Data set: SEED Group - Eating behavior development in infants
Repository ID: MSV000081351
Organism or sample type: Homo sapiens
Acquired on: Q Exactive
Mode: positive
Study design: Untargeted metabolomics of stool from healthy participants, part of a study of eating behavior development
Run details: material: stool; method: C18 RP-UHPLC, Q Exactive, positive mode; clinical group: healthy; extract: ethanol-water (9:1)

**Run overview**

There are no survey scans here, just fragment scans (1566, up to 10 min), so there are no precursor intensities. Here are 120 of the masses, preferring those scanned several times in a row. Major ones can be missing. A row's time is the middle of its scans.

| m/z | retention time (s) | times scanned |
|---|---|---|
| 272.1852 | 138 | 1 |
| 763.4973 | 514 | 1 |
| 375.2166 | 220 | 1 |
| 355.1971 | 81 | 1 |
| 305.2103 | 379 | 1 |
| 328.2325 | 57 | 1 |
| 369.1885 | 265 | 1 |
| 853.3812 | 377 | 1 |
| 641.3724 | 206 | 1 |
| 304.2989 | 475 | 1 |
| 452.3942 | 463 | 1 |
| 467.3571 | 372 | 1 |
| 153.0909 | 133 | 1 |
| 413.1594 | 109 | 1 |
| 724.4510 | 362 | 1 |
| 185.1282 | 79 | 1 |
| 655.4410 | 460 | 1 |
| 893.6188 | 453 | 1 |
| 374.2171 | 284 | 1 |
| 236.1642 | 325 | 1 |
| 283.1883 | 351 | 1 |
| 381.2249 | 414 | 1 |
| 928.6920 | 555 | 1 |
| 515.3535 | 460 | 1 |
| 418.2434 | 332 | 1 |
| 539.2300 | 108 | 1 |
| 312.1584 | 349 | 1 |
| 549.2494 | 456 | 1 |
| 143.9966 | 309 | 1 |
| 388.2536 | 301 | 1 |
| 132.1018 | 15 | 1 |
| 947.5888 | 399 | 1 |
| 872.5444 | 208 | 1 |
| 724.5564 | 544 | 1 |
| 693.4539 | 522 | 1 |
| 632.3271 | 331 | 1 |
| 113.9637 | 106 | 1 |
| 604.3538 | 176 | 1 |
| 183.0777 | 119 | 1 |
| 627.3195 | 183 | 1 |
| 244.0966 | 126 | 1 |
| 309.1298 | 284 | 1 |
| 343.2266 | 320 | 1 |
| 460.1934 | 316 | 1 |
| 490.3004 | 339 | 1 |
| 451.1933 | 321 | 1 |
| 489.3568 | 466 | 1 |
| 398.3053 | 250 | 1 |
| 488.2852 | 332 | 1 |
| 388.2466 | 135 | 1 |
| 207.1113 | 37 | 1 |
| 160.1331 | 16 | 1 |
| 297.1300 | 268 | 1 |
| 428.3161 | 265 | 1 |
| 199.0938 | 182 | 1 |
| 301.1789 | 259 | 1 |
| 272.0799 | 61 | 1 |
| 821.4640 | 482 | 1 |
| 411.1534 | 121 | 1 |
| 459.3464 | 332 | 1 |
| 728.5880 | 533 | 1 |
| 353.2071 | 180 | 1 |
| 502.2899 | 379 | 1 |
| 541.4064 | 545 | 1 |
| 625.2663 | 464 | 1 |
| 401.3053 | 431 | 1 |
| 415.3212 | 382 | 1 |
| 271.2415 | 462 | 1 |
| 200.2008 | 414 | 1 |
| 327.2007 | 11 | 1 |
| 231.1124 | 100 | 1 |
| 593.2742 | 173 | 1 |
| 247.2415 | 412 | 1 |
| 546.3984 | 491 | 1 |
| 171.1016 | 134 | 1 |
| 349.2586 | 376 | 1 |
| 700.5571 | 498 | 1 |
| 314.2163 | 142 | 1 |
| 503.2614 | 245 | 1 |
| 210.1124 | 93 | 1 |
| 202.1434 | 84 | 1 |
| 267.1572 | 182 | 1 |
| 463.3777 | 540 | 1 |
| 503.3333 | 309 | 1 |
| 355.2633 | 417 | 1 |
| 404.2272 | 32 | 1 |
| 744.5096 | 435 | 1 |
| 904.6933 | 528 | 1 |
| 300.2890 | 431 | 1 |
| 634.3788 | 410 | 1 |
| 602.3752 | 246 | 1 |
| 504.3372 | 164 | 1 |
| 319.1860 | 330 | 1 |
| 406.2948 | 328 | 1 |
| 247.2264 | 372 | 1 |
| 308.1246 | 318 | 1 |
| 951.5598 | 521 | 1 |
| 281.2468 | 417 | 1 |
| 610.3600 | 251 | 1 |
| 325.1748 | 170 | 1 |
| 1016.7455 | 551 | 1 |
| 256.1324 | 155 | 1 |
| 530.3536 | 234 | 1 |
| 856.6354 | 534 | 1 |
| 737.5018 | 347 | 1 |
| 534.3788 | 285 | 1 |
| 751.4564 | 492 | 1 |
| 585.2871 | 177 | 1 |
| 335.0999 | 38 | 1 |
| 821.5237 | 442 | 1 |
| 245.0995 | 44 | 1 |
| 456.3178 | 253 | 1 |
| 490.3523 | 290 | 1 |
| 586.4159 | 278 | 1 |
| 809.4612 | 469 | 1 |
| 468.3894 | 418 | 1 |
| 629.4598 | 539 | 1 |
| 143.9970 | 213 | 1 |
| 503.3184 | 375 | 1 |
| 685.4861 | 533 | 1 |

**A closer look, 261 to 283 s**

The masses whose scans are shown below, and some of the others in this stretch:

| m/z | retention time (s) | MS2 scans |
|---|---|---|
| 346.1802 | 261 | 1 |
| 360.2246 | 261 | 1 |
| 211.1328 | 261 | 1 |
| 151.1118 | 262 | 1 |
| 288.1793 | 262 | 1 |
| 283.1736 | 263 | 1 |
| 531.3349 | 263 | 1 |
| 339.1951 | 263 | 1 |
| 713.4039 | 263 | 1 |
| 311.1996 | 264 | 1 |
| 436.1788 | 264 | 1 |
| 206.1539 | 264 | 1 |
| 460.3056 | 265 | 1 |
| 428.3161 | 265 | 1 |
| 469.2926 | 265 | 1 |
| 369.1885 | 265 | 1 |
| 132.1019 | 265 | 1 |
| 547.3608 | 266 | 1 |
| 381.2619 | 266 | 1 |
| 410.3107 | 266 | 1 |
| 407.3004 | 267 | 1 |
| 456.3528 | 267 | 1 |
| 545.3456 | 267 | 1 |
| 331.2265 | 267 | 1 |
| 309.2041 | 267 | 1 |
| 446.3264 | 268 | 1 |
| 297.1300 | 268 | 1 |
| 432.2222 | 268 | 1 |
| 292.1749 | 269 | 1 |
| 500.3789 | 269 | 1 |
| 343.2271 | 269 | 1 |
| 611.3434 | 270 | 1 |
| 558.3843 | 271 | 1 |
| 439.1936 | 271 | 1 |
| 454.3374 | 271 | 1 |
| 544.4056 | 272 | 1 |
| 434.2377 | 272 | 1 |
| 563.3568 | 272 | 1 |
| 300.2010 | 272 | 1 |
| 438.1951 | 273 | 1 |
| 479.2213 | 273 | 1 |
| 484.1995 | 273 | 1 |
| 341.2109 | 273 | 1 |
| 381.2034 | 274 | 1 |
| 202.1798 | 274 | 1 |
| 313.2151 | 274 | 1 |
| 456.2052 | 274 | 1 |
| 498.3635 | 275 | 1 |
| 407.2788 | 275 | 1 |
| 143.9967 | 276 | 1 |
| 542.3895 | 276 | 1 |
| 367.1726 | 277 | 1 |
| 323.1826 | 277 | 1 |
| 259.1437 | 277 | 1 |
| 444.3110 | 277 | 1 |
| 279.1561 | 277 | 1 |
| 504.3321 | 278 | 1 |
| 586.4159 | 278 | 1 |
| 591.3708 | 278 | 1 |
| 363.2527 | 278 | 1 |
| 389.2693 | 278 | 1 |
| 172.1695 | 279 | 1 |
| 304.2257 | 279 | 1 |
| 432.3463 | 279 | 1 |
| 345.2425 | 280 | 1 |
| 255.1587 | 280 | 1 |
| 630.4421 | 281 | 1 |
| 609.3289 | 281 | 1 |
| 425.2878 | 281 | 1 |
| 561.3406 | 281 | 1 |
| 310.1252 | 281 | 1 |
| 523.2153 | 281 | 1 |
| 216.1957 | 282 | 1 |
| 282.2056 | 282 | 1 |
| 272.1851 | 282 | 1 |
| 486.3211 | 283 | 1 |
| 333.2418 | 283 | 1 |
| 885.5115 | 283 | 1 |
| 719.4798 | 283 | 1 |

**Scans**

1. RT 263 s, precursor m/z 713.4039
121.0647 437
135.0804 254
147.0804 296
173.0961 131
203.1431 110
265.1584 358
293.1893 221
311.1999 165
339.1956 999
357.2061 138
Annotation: Ion formula C44H57O8+; adduct and structure open. Estimated probability 0.98. Likely class: Steroids and steroid derivatives.
Fragment ions: 121.0647 C8H9O+; 135.0804 C9H11O+; 147.0804 C10H11O+; 173.0961 C12H13O+; 203.1431 C14H19O+; 265.1584 C19H21O+; 293.1893 C21H25O+; 311.1999 C21H27O2+; 339.1956 C22H27O3+; 357.2061 C22H29O4+

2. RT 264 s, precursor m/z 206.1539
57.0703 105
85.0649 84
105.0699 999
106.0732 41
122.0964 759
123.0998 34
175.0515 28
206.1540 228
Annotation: C13H20NO+; most likely C13H19NO as [M+H]+. No structure assigned. Estimated probability 0.99. Likely class: Fatty Acyls.
Fragment ions: 57.0703 C4H9+ loss of C9H11NO; 85.0649 C5H9O+ loss of C8H11N; 105.0699 C8H9+ loss of C5H11NO; 122.0964 C8H12N+ loss of C5H8O; 206.1540 C13H20NO+ (precursor)
Chance of each structure for C13H19NO [M+H]+: N-(2-phenylethyl)pentanamide, CCCCC(=O)NCCc1ccccc1 0.19; 3-methyl-n-(2-phenylethyl)butanamide, CC(C)CC(=O)NCCc1ccccc1 0.19; 2-Methylbutyric acid 2-phenylethylamide, CCC(C)C(=O)NCCc1ccccc1 0.03; not listed 0.59

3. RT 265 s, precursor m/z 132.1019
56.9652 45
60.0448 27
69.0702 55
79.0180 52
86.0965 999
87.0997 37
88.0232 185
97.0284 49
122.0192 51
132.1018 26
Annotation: Tentatively Leucine, CC(C)CC(N)C(=O)O or a related isomer (C6H13NO2, [M+H]+). Estimated probability 0.50. Likely class: Carboxylic acids and derivatives.
Fragment ions: 69.0702 C5H9+ loss of CH5NO2; 86.0965 C5H12N+ loss of CH2O2; 132.1018 C6H14NO2+ (precursor)

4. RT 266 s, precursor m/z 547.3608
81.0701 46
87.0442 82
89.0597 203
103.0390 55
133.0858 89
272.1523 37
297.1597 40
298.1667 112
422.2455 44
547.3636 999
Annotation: Tentative composition C30H52NaO7+. The call may need more than this one scan. Estimated probability 0.55.
Fragment ions: 81.0701 C6H9+; 87.0442 C4H7O2+; 103.0390 C4H7O3+; 547.3636 C30H52NaO7+ (precursor)

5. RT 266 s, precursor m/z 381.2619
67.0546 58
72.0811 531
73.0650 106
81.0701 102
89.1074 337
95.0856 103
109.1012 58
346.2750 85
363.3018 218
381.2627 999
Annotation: Fragments with one fitting formula: 109.1012 C8H13+, 95.0856 C7H11+, 89.1074 C4H13N2+, 81.0701 C6H9+, 73.0650 C4H9O+, 72.0811 C4H10N+, 67.0546 C5H7+.

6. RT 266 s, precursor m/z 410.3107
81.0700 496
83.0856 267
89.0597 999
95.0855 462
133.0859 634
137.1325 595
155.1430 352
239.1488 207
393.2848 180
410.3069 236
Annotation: C20H44NO7+; most likely C20H40O7 as [M+NH4]+. No structure assigned. Estimated probability 0.99.
Fragment ions: 81.0700 C6H9+; 83.0856 C6H11+; 89.0597 C4H9O2+; 95.0855 C7H11+; 137.1325 C10H17+; 155.1430 C10H19O+; 239.1488 C10H23O6+ loss of C10H21NO; 393.2848 C20H41O7+ loss of NH3; 410.3069 C20H44NO7+ (precursor)

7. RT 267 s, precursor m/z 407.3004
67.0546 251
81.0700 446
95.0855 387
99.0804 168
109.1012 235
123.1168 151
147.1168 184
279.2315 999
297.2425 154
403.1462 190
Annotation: C21H43O7+; most likely C21H42O7 as [M+H]+. No structure assigned. Estimated probability 0.76.
Fragment ions: 67.0546 C5H7+; 81.0700 C6H9+; 95.0855 C7H11+; 99.0804 C6H11O+; 109.1012 C8H13+; 123.1168 C9H15+; 147.1168 C11H15+; 279.2315 C18H31O2+; 297.2425 C18H33O3+

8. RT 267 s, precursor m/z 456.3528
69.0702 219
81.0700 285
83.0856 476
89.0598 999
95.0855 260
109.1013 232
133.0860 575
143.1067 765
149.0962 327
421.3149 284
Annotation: C22H50NO8+; most likely C22H46O8 as [M+NH4]+. No structure assigned. Estimated probability 0.93. Likely class: Organooxygen compounds. This scan alone may not settle the call.
Fragment ions: 69.0702 C5H9+; 81.0700 C6H9+; 83.0856 C6H11+; 89.0598 C4H9O2+; 95.0855 C7H11+; 109.1013 C8H13+; 143.1067 C8H15O2+; 149.0962 C10H13O+; 421.3149 C22H45O7+ loss of H2O + NH3

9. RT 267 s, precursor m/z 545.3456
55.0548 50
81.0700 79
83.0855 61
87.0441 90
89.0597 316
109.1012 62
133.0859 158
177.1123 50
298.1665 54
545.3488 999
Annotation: Fragments with one fitting formula: 109.1012 C8H13+, 89.0597 C4H9O2+, 87.0441 C4H7O2+, 83.0855 C6H11+, 81.0700 C6H9+, 55.0548 C4H7+. Possible markers: 89.0597 (polyethylene glycol unit).

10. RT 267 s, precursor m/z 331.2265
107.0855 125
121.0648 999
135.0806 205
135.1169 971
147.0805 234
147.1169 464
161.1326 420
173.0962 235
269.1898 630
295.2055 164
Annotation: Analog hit: Boldenone | CC12C=CC(=O)C=C1CCC1C2CCC2(C)C(O)CCC12 | [M+H]+ | delta +44.0262 | +C2H4O. So [M+H]+ of C21H30O3. The scaffold is a hypothesis.
Fragment ions: 107.0855 C8H11+; 121.0648 C8H9O+; 135.0806 C9H11O+ loss of C12H20O2; 135.1169 C10H15+ loss of C11H16O3; 147.0805 C10H11O+ loss of C11H20O2; 147.1169 C11H15+ loss of C10H16O3; 161.1326 C12H17+ loss of C9H14O3; 173.0962 C12H13O+ loss of C9H18O2; 269.1898 C19H25O+ loss of C2H6O2; 295.2055 C21H27O+ loss of 2 H2O

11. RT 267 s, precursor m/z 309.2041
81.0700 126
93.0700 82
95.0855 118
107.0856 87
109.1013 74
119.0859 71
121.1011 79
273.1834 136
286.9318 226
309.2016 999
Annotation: Neutral losses: 2 H2O to 273.1834. Fragments with one fitting formula: 109.1013 C8H13+, 107.0856 C8H11+, 95.0855 C7H11+, 93.0700 C7H9+, 81.0700 C6H9+.

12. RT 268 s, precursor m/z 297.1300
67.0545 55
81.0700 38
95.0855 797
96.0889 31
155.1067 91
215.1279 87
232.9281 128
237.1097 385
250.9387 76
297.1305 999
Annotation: C13H22NaO6+; most likely C13H22O6 as [M+Na]+. No structure assigned. Estimated probability 0.85.
Fragment ions: 67.0545 C5H7+; 81.0700 C6H9+; 95.0855 C7H11+; 155.1067 C9H15O2+ loss of C4H7NaO4; 215.1279 C11H19O4+ loss of C2H3NaO2; 237.1097 C11H18NaO4+ loss of C2H4O2; 297.1305 C13H22NaO6+ (precursor)
Chance of each structure for C13H22O6 [M+Na]+: (3,5-diacetyloxy-2,4-dimethylpentyl) acetate, CC(=O)OCC(C)C(OC(C)=O)C(C)COC(C)=O 0.05; 2,2-bis(acetyloxymethyl)pentyl acetate, CCCC(COC(C)=O)(COC(C)=O)COC(C)=O 0.05; 4,7-diacetyloxyheptyl acetate, CC(=O)OCCCC(CCCOC(C)=O)OC(C)=O 0.04; not listed 0.86

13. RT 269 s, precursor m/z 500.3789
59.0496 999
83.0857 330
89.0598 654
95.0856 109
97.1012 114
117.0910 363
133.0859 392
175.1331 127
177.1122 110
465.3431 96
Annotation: [M+NH4]+ of C24H50O9, probably PPG (8), CC(O)COC(C)COC(C)COC(C)COC(C)COC(C)COC(C)COC(C)CO. Estimated probability 0.74. Likely class: Organooxygen compounds.
Fragment ions: 59.0496 C3H7O+; 83.0857 C6H11+; 89.0598 C4H9O2+ (piece *COC(C)CO); 95.0856 C7H11+; 97.1012 C7H13+; 117.0910 C6H13O2+; 175.1331 C9H19O3+; 177.1122 C8H17O4+; 465.3431 C24H49O8+ loss of H2O + NH3
Chance of each structure for C24H50O9 [M+NH4]+: PPG (8), CC(O)COC(C)COC(C)COC(C)COC(C)COC(C)COC(C)COC(C)CO 0.74; not listed 0.26

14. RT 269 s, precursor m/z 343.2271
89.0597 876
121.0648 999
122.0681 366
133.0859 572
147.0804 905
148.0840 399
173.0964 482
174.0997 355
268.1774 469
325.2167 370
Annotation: C22H31O3+; most likely C22H30O3 as [M+H]+. No structure assigned. Estimated probability 0.76.
Fragment ions: 121.0648 C8H9O+; 147.0804 C10H11O+ loss of C12H20O2; 173.0964 C12H13O+ loss of C10H18O2; 325.2167 C22H29O2+ loss of H2O

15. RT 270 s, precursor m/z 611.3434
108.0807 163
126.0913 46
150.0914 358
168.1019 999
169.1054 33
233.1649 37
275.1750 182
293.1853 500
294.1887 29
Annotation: Tentative composition C33H47N4O7+. Estimated probability 0.83. Likely class: Tetrapyrroles and derivatives. This scan alone may not settle the call.
Fragment ions: 108.0807 C7H10N+; 126.0913 C7H12NO+; 150.0914 C9H12NO+; 168.1019 C9H14NO2+; 275.1750 C16H23N2O2+; 293.1853 C16H25N2O3+

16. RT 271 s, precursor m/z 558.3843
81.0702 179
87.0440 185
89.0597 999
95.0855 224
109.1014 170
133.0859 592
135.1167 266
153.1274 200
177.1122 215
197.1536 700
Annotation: C26H56NO11+; most likely C26H52O11 as [M+NH4]+. No structure assigned. Estimated probability 0.95.
Fragment ions: 81.0702 C6H9+; 87.0440 C4H7O2+; 89.0597 C4H9O2+; 95.0855 C7H11+; 109.1014 C8H13+; 135.1167 C10H15+; 153.1274 C10H17O+; 177.1122 C8H17O4+; 197.1536 C12H21O2+
Chance of each structure for C26H52O11 [M+NH4]+: O=C(CCCCCCCCCO)OCCOCCOCCOCCOCCOCCOCCOCCO (in silico) 0.14; not listed 0.86

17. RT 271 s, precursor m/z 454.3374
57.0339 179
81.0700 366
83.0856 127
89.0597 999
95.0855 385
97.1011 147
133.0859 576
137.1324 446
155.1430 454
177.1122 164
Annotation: Tentative formulas, best first: C22H48NO8+, score 0.84. Top candidate: [M+NH4]+ of C22H44O8. Under C22H48NO8+: assigned ions: 177.1122 C8H17O4+, 155.1430 C10H19O+, 137.1324 C10H17+, 97.1011 C7H13+, 95.0855 C7H11+, 89.0597 C4H9O2+, 83.0856 C6H11+, 81.0700 C6H9+, 57.0339 C3H5O+.

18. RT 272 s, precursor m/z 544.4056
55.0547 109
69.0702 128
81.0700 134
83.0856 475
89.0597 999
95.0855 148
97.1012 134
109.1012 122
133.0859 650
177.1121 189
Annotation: C26H58NO10+; most likely C26H54O10 as [M+NH4]+. No structure assigned. Estimated probability 0.97.
Fragment ions: 55.0547 C4H7+; 69.0702 C5H9+; 81.0700 C6H9+; 83.0856 C6H11+; 89.0597 C4H9O2+; 95.0855 C7H11+; 97.1012 C7H13+; 109.1012 C8H13+; 177.1121 C8H17O4+
Chance of each structure for C26H54O10 [M+NH4]+: CCCCCCCCC(O)COCCOCCOCCOCCOCCOCCOCCOCCO 0.34; OCCCCCCCCCCOCCOCCOCCOCCOCCOCCOCCOCCO (in silico) 0.05; not listed 0.61

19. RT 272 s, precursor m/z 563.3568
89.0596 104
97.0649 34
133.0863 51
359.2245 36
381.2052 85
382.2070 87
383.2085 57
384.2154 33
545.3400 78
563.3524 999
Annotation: Fragments with one fitting formula: 97.0649 C6H9O+, 89.0596 C4H9O2+. Possible markers: 89.0596 (polyethylene glycol unit).

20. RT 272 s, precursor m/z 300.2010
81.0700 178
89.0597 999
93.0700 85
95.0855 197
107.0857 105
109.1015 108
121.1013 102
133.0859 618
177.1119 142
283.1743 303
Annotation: Tentatively Hexaethylene glycol, OCCOCCOCCOCCOCCOCCO (C12H26O7, [M+NH4]+). Estimated probability 0.51.
Fragment ions: 81.0700 C6H9+; 89.0597 C4H9O2+; 93.0700 C7H9+; 95.0855 C7H11+; 107.0857 C8H11+; 109.1015 C8H13+; 283.1743 C12H27O7+ loss of NH3
Chance of each structure for C12H26O7 [M+NH4]+: Hexaethylene glycol, OCCOCCOCCOCCOCCOCCO 0.51; not listed 0.49

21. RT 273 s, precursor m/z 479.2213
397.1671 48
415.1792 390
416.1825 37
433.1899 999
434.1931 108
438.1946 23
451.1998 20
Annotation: Tentative formulas, best first: C24H35N2O6S+, score 0.11.

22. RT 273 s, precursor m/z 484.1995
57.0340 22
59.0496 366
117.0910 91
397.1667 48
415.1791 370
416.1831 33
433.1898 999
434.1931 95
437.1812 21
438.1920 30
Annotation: Tentative formulas, best first: C23H34NO8S+, score 0.36. Fragments with one fitting formula: 59.0496 C3H7O+.

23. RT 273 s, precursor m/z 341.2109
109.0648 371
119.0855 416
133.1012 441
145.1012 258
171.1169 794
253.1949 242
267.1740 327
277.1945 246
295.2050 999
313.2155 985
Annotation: Ion formula C22H29O3+; adduct and structure open. Estimated probability 0.99. Likely class: Steroids and steroid derivatives.
Fragment ions: 109.0648 C7H9O+; 119.0855 C9H11+; 145.1012 C11H13+ loss of C11H16O3; 171.1169 C13H15+ loss of C9H14O3; 253.1949 C19H25+ loss of C3H4O3; 267.1740 C19H23O+ loss of C3H6O2; 277.1945 C21H25+ loss of CH2O2 + H2O; 295.2050 C21H27O+ loss of CH2O2; 313.2155 C21H29O2+ loss of CO

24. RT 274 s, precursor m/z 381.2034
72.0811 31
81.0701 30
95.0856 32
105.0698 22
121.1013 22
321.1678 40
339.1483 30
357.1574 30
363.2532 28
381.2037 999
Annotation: Fragments with one fitting formula: 105.0698 C8H9+, 95.0856 C7H11+, 81.0701 C6H9+, 72.0811 C4H10N+.

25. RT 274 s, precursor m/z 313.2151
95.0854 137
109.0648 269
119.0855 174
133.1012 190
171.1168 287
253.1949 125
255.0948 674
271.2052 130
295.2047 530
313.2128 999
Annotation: Neutral losses: H2O to 295.2047, C2H2O to 271.2052, C2H4O2 to 253.1949. Fragments with one fitting formula: 171.1168 C13H15+, 119.0855 C9H11+, 95.0854 C7H11+.

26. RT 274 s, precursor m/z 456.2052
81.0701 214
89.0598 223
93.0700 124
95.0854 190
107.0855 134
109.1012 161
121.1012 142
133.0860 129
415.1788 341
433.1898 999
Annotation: Fragments with one fitting formula: 109.1012 C8H13+, 107.0855 C8H11+, 95.0854 C7H11+, 93.0700 C7H9+, 89.0598 C4H9O2+, 81.0701 C6H9+. Possible markers: 89.0598 (polyethylene glycol unit).

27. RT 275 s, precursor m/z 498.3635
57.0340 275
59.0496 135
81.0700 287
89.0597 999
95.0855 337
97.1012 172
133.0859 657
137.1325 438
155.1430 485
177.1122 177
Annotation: C24H52NO9+; most likely C24H48O9 as [M+NH4]+. No structure assigned. Estimated probability 0.99.
Fragment ions: 57.0340 C3H5O+; 59.0496 C3H7O+; 81.0700 C6H9+; 89.0597 C4H9O2+; 95.0855 C7H11+; 97.1012 C7H13+; 137.1325 C10H17+; 155.1430 C10H19O+; 177.1122 C8H17O4+

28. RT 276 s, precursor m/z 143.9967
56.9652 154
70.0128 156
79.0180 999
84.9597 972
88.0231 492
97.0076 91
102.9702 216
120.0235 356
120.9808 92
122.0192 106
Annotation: Fragments with one fitting formula: 79.0180 C5H3O+.

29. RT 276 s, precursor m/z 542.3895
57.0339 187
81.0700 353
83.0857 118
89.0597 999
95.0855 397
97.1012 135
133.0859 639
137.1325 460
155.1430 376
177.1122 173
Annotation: C26H56NO10+; most likely C26H52O10 as [M+NH4]+. No structure assigned. Estimated probability 0.99.
Fragment ions: 57.0339 C3H5O+; 81.0700 C6H9+; 83.0857 C6H11+; 89.0597 C4H9O2+; 95.0855 C7H11+; 97.1012 C7H13+; 137.1325 C10H17+; 155.1430 C10H19O+; 177.1122 C8H17O4+

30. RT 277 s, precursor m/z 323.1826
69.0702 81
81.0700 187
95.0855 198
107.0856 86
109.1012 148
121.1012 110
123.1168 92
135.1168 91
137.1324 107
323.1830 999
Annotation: Fragments with one fitting formula: 137.1324 C10H17+, 135.1168 C10H15+, 123.1168 C9H15+, 109.1012 C8H13+, 107.0856 C8H11+, 95.0855 C7H11+, 81.0700 C6H9+, 69.0702 C5H9+.

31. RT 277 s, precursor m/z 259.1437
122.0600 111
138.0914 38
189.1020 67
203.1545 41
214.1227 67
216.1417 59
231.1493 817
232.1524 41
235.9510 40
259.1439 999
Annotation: Ion formula C15H19N2O2+; adduct and structure open. Estimated probability 1.00.
Fragment ions: 122.0600 C7H8NO+ loss of C8H11NO; 138.0914 C8H12NO+ loss of C7H7NO; 189.1020 C11H13N2O+ loss of C4H6O; 203.1545 C13H19N2+ loss of C2O2; 214.1227 C14H16NO+ loss of CH3NO; 231.1493 C14H19N2O+ loss of CO; 259.1439 C15H19N2O2+ (precursor)

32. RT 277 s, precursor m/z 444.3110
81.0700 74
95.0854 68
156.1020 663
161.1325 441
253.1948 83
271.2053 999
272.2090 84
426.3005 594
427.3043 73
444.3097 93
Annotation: Ion formula C27H42NO4+; adduct and structure open. Estimated probability 1.00. Likely class: Steroids and steroid derivatives.
Fragment ions: 81.0700 C6H9+; 95.0854 C7H11+; 156.1020 C8H14NO2+; 161.1325 C12H17+; 253.1948 C19H25+ loss of C8H17NO4; 271.2053 C19H27O+ loss of C8H15NO3; 426.3005 C27H40NO3+ loss of H2O; 444.3097 C27H42NO4+ (precursor)

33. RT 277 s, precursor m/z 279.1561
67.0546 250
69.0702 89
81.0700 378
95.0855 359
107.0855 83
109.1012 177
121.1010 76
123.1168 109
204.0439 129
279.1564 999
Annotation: Tentative composition C14H24NaO4+. Estimated probability 0.59.
Fragment ions: 67.0546 C5H7+; 69.0702 C5H9+; 81.0700 C6H9+ loss of C8H15NaO4; 95.0855 C7H11+ loss of C7H13NaO4; 107.0855 C8H11+ loss of C6H13NaO4; 109.1012 C8H13+ loss of C6H11NaO4; 123.1168 C9H15+ loss of C5H9NaO4; 279.1564 C14H24NaO4+ (precursor)

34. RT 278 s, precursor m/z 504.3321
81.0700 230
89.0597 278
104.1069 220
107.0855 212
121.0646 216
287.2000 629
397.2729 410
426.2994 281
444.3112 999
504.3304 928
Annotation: Tentative composition C29H46NO6+. Estimated probability 0.76.
Fragment ions: 81.0700 C6H9+; 104.1069 C5H14NO+; 107.0855 C8H11+; 121.0646 C8H9O+; 287.2000 C19H27O2+; 397.2729 C26H37O3+ loss of C3H9NO3; 426.2994 C27H40NO3+ loss of C2H6O3; 444.3112 C27H42NO4+ loss of C2H4O2; 504.3304 C29H46NO6+ (precursor)

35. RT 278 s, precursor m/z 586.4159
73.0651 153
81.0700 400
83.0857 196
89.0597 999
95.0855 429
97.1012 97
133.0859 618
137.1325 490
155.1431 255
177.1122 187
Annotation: Tentative composition C28H60NO11+. The call may need more than this one scan. Estimated probability 0.57.
Fragment ions: 73.0651 C4H9O+; 81.0700 C6H9+; 83.0857 C6H11+; 89.0597 C4H9O2+; 95.0855 C7H11+; 97.1012 C7H13+; 137.1325 C10H17+; 155.1431 C10H19O+; 177.1122 C8H17O4+
Chance of each structure for C28H56O11 [M+NH4]+: CCCCCCCCCC(=O)OCCOCCOCCOCCOCCOCCOCCOCCOCCO 0.39; not listed 0.61

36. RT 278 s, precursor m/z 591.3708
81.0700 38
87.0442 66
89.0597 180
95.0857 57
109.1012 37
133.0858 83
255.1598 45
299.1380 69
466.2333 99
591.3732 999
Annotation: Fragments with one fitting formula: 109.1012 C8H13+, 95.0857 C7H11+, 89.0597 C4H9O2+, 87.0442 C4H7O2+, 81.0700 C6H9+. Possible markers: 89.0597 (polyethylene glycol unit).

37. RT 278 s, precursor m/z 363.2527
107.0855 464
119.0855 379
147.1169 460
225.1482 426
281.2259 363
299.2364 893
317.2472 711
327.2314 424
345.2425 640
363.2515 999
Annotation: Level 3: related to the [M+H]+ ion of Hecogenin, CC1CCC2(OC1)OC1CC3C4CCC5CC(O)CCC5(C)C4CC(=O)C3(C)C1C2C, with -C5H8 (-68.0626 Da). Formula C22H34O4, [M+H]+. The formula is firmer than the structure.
Fragment ions: 107.0855 C8H11+; 119.0855 C9H11+; 147.1169 C11H15+; 281.2259 C21H29+; 299.2364 C21H31O+ loss of CH2O2 + H2O; 317.2472 C21H33O2+ loss of CH2O2; 327.2314 C22H31O2+ loss of 2 H2O; 345.2425 C22H33O3+ loss of H2O; 363.2515 C22H35O4+ (precursor)

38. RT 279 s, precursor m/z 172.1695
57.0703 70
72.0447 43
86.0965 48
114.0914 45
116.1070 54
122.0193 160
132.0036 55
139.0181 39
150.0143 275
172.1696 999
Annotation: C10H22NO+; most likely C10H21NO as [M+H]+. No structure assigned.

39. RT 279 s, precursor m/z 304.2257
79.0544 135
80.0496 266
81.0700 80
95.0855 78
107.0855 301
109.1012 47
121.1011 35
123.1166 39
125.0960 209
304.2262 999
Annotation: Tentative formulas, best first: C19H30NO2+, score 0.44. Fragments with one fitting formula: 123.1166 C9H15+, 109.1012 C8H13+, 107.0855 C8H11+, 95.0855 C7H11+, 81.0700 C6H9+, 80.0496 C5H6N+, 79.0544 C6H7+.

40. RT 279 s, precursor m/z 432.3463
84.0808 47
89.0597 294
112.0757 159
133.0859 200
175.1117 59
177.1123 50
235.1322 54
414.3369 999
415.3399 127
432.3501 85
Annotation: C27H46NO3+; most likely C27H45NO3 as [M+H]+. No structure assigned. Estimated probability 0.89. Likely class: Steroids and steroid derivatives.
Fragment ions: 84.0808 C5H10N+; 112.0757 C6H10NO+; 175.1117 C12H15O+; 235.1322 C14H19O3+ loss of C13H27N; 414.3369 C27H44NO2+ loss of H2O; 432.3501 C27H46NO3+ (precursor)

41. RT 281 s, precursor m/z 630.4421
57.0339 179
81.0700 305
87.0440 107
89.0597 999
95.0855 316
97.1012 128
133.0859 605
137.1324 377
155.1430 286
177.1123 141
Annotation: Tentative formulas, best first: C30H64NO12+, score 0.21. Fragments with one fitting formula: 137.1324 C10H17+, 97.1012 C7H13+, 95.0855 C7H11+, 89.0597 C4H9O2+, 87.0440 C4H7O2+, 81.0700 C6H9+, 57.0339 C3H5O+. Possible markers: 89.0597 (polyethylene glycol unit).

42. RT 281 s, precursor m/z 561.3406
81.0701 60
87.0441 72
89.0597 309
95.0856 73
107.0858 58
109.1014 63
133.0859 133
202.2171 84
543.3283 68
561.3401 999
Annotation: Tentative formulas, best first: C27H49N2O10+, score 0.12. Neutral losses: H2O to 543.3283. Fragments with one fitting formula: 109.1014 C8H13+, 107.0858 C8H11+, 95.0856 C7H11+, 89.0597 C4H9O2+, 87.0441 C4H7O2+, 81.0701 C6H9+. Possible markers: 89.0597 (polyethylene glycol unit).

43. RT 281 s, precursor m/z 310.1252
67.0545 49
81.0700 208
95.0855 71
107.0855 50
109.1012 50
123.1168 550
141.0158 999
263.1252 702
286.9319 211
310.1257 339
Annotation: Fragments with one fitting formula: 123.1168 C9H15+, 95.0855 C7H11+, 81.0700 C6H9+.

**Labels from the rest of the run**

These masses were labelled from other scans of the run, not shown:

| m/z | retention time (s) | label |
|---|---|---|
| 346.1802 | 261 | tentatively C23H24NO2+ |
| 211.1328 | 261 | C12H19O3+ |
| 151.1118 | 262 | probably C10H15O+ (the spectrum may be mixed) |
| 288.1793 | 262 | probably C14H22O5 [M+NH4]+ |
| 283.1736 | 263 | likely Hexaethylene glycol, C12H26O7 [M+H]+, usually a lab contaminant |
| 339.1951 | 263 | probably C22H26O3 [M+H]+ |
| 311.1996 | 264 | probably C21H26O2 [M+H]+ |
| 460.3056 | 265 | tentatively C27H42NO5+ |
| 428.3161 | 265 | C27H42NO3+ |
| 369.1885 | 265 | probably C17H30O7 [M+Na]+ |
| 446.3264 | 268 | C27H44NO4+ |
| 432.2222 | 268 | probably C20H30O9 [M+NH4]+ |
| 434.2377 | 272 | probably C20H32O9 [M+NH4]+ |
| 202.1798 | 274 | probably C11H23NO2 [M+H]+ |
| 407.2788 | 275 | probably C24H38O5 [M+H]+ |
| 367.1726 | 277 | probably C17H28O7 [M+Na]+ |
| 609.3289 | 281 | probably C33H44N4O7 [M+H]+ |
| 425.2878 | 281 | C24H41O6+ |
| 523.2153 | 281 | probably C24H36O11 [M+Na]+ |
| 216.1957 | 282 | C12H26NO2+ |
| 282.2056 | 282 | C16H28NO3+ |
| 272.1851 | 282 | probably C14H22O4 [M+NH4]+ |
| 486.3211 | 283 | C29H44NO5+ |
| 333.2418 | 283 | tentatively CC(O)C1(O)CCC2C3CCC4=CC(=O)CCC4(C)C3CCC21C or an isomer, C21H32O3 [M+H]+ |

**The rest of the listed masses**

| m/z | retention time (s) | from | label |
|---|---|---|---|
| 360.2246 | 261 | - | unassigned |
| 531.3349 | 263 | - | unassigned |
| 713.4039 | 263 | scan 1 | C44H57O8+ |
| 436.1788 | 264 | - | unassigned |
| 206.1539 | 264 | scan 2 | probably C13H19NO [M+H]+ |
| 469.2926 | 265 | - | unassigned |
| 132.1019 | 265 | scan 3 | tentatively Leucine or an isomer, C6H13NO2 [M+H]+ |
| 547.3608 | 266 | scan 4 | tentatively C30H52NaO7+ |
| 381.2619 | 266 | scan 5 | unassigned |
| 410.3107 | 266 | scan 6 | probably C20H40O7 [M+NH4]+, in a PEG-type series, so probably a contaminant |
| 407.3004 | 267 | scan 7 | probably C21H42O7 [M+H]+ |
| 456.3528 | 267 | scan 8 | probably C22H46O8 [M+NH4]+ |
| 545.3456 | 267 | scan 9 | unassigned |
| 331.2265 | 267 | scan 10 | probably C21H30O3 [M+H]+ |
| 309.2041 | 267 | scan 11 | unassigned |
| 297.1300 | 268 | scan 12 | probably C13H22O6 [M+Na]+ |
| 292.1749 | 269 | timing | probably [M+NH4]+ of the molecule that gives 297.1300 (C13H22O6) |
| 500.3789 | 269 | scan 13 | likely PPG (8), C24H50O9 [M+NH4]+, usually a lab contaminant |
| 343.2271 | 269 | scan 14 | probably C22H30O3 [M+H]+ |
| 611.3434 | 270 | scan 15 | tentatively C33H47N4O7+ |
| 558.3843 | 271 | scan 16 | probably C26H52O11 [M+NH4]+ |
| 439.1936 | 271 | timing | probably [M+Na]+ of the molecule that gives 434.2377 (C20H32O9) |
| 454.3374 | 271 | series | probably an ethoxylated polymer, one of a series 44.026 Da apart in neutral mass |
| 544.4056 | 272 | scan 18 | probably C26H54O10 [M+NH4]+ |
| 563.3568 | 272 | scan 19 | unassigned |
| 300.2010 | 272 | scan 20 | tentatively Hexaethylene glycol, C12H26O7 [M+NH4]+, usually a lab contaminant |
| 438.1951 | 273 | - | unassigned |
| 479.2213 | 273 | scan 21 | unassigned |
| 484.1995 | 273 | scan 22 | unassigned |
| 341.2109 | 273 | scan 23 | C22H29O3+ |
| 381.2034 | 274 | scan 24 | unassigned |
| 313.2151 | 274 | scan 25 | unassigned |
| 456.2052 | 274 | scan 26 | unassigned |
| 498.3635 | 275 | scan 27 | probably C24H48O9 [M+NH4]+, in a PEG-type series, so probably a contaminant |
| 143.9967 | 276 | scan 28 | unassigned |
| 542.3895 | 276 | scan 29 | probably C26H52O10 [M+NH4]+, in a PEG-type series, so probably a contaminant |
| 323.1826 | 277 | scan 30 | unassigned |
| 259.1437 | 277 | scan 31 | C15H19N2O2+ |
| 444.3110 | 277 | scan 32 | C27H42NO4+ |
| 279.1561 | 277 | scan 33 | tentatively C14H24NaO4+ |
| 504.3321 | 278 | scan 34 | tentatively C29H46NO6+ |
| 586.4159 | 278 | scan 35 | tentatively C28H60NO11+, in a PEG-type series, so probably a contaminant |
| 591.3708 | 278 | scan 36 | unassigned |
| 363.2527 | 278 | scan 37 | probably C22H34O4 [M+H]+ |
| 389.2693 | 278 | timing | probably [M+H-H2O]+ of the molecule that gives 407.2788 (C24H38O5) |
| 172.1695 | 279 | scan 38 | probably C10H21NO [M+H]+ |
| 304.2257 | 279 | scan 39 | unassigned |
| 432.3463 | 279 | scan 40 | probably C27H45NO3 [M+H]+ |
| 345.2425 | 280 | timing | probably [M+H-H2O]+ of the molecule that gives 363.2527 (C22H34O4) |
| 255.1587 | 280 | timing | probably [M+H]+ of the molecule that gives 272.1851 (C14H22O4) |
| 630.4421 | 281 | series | probably an ethoxylated polymer, one of a series 44.026 Da apart in neutral mass |
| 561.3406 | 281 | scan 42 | unassigned |
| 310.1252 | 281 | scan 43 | unassigned |
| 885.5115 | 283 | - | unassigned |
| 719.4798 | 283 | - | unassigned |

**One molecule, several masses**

- At 268 s, 2 masses probably come from one molecule, C13H22O6: 297.1300 [M+Na]+ and 292.1749 [M+NH4]+.
- At 272 s, 2 masses probably come from one molecule, C20H32O9: 434.2377 [M+NH4]+ and 439.1936 [M+Na]+.
- At 275 s, 2 masses probably come from one molecule, C24H38O5: 407.2788 [M+H]+ and 389.2693 [M+H-H2O]+.
- At 278 s, 2 masses probably come from one molecule, C22H34O4: 363.2527 [M+H]+ and 345.2425 [M+H-H2O]+.
- At 282 s, 2 masses probably come from one molecule, C14H22O4: 272.1851 [M+NH4]+ and 255.1587 [M+H]+.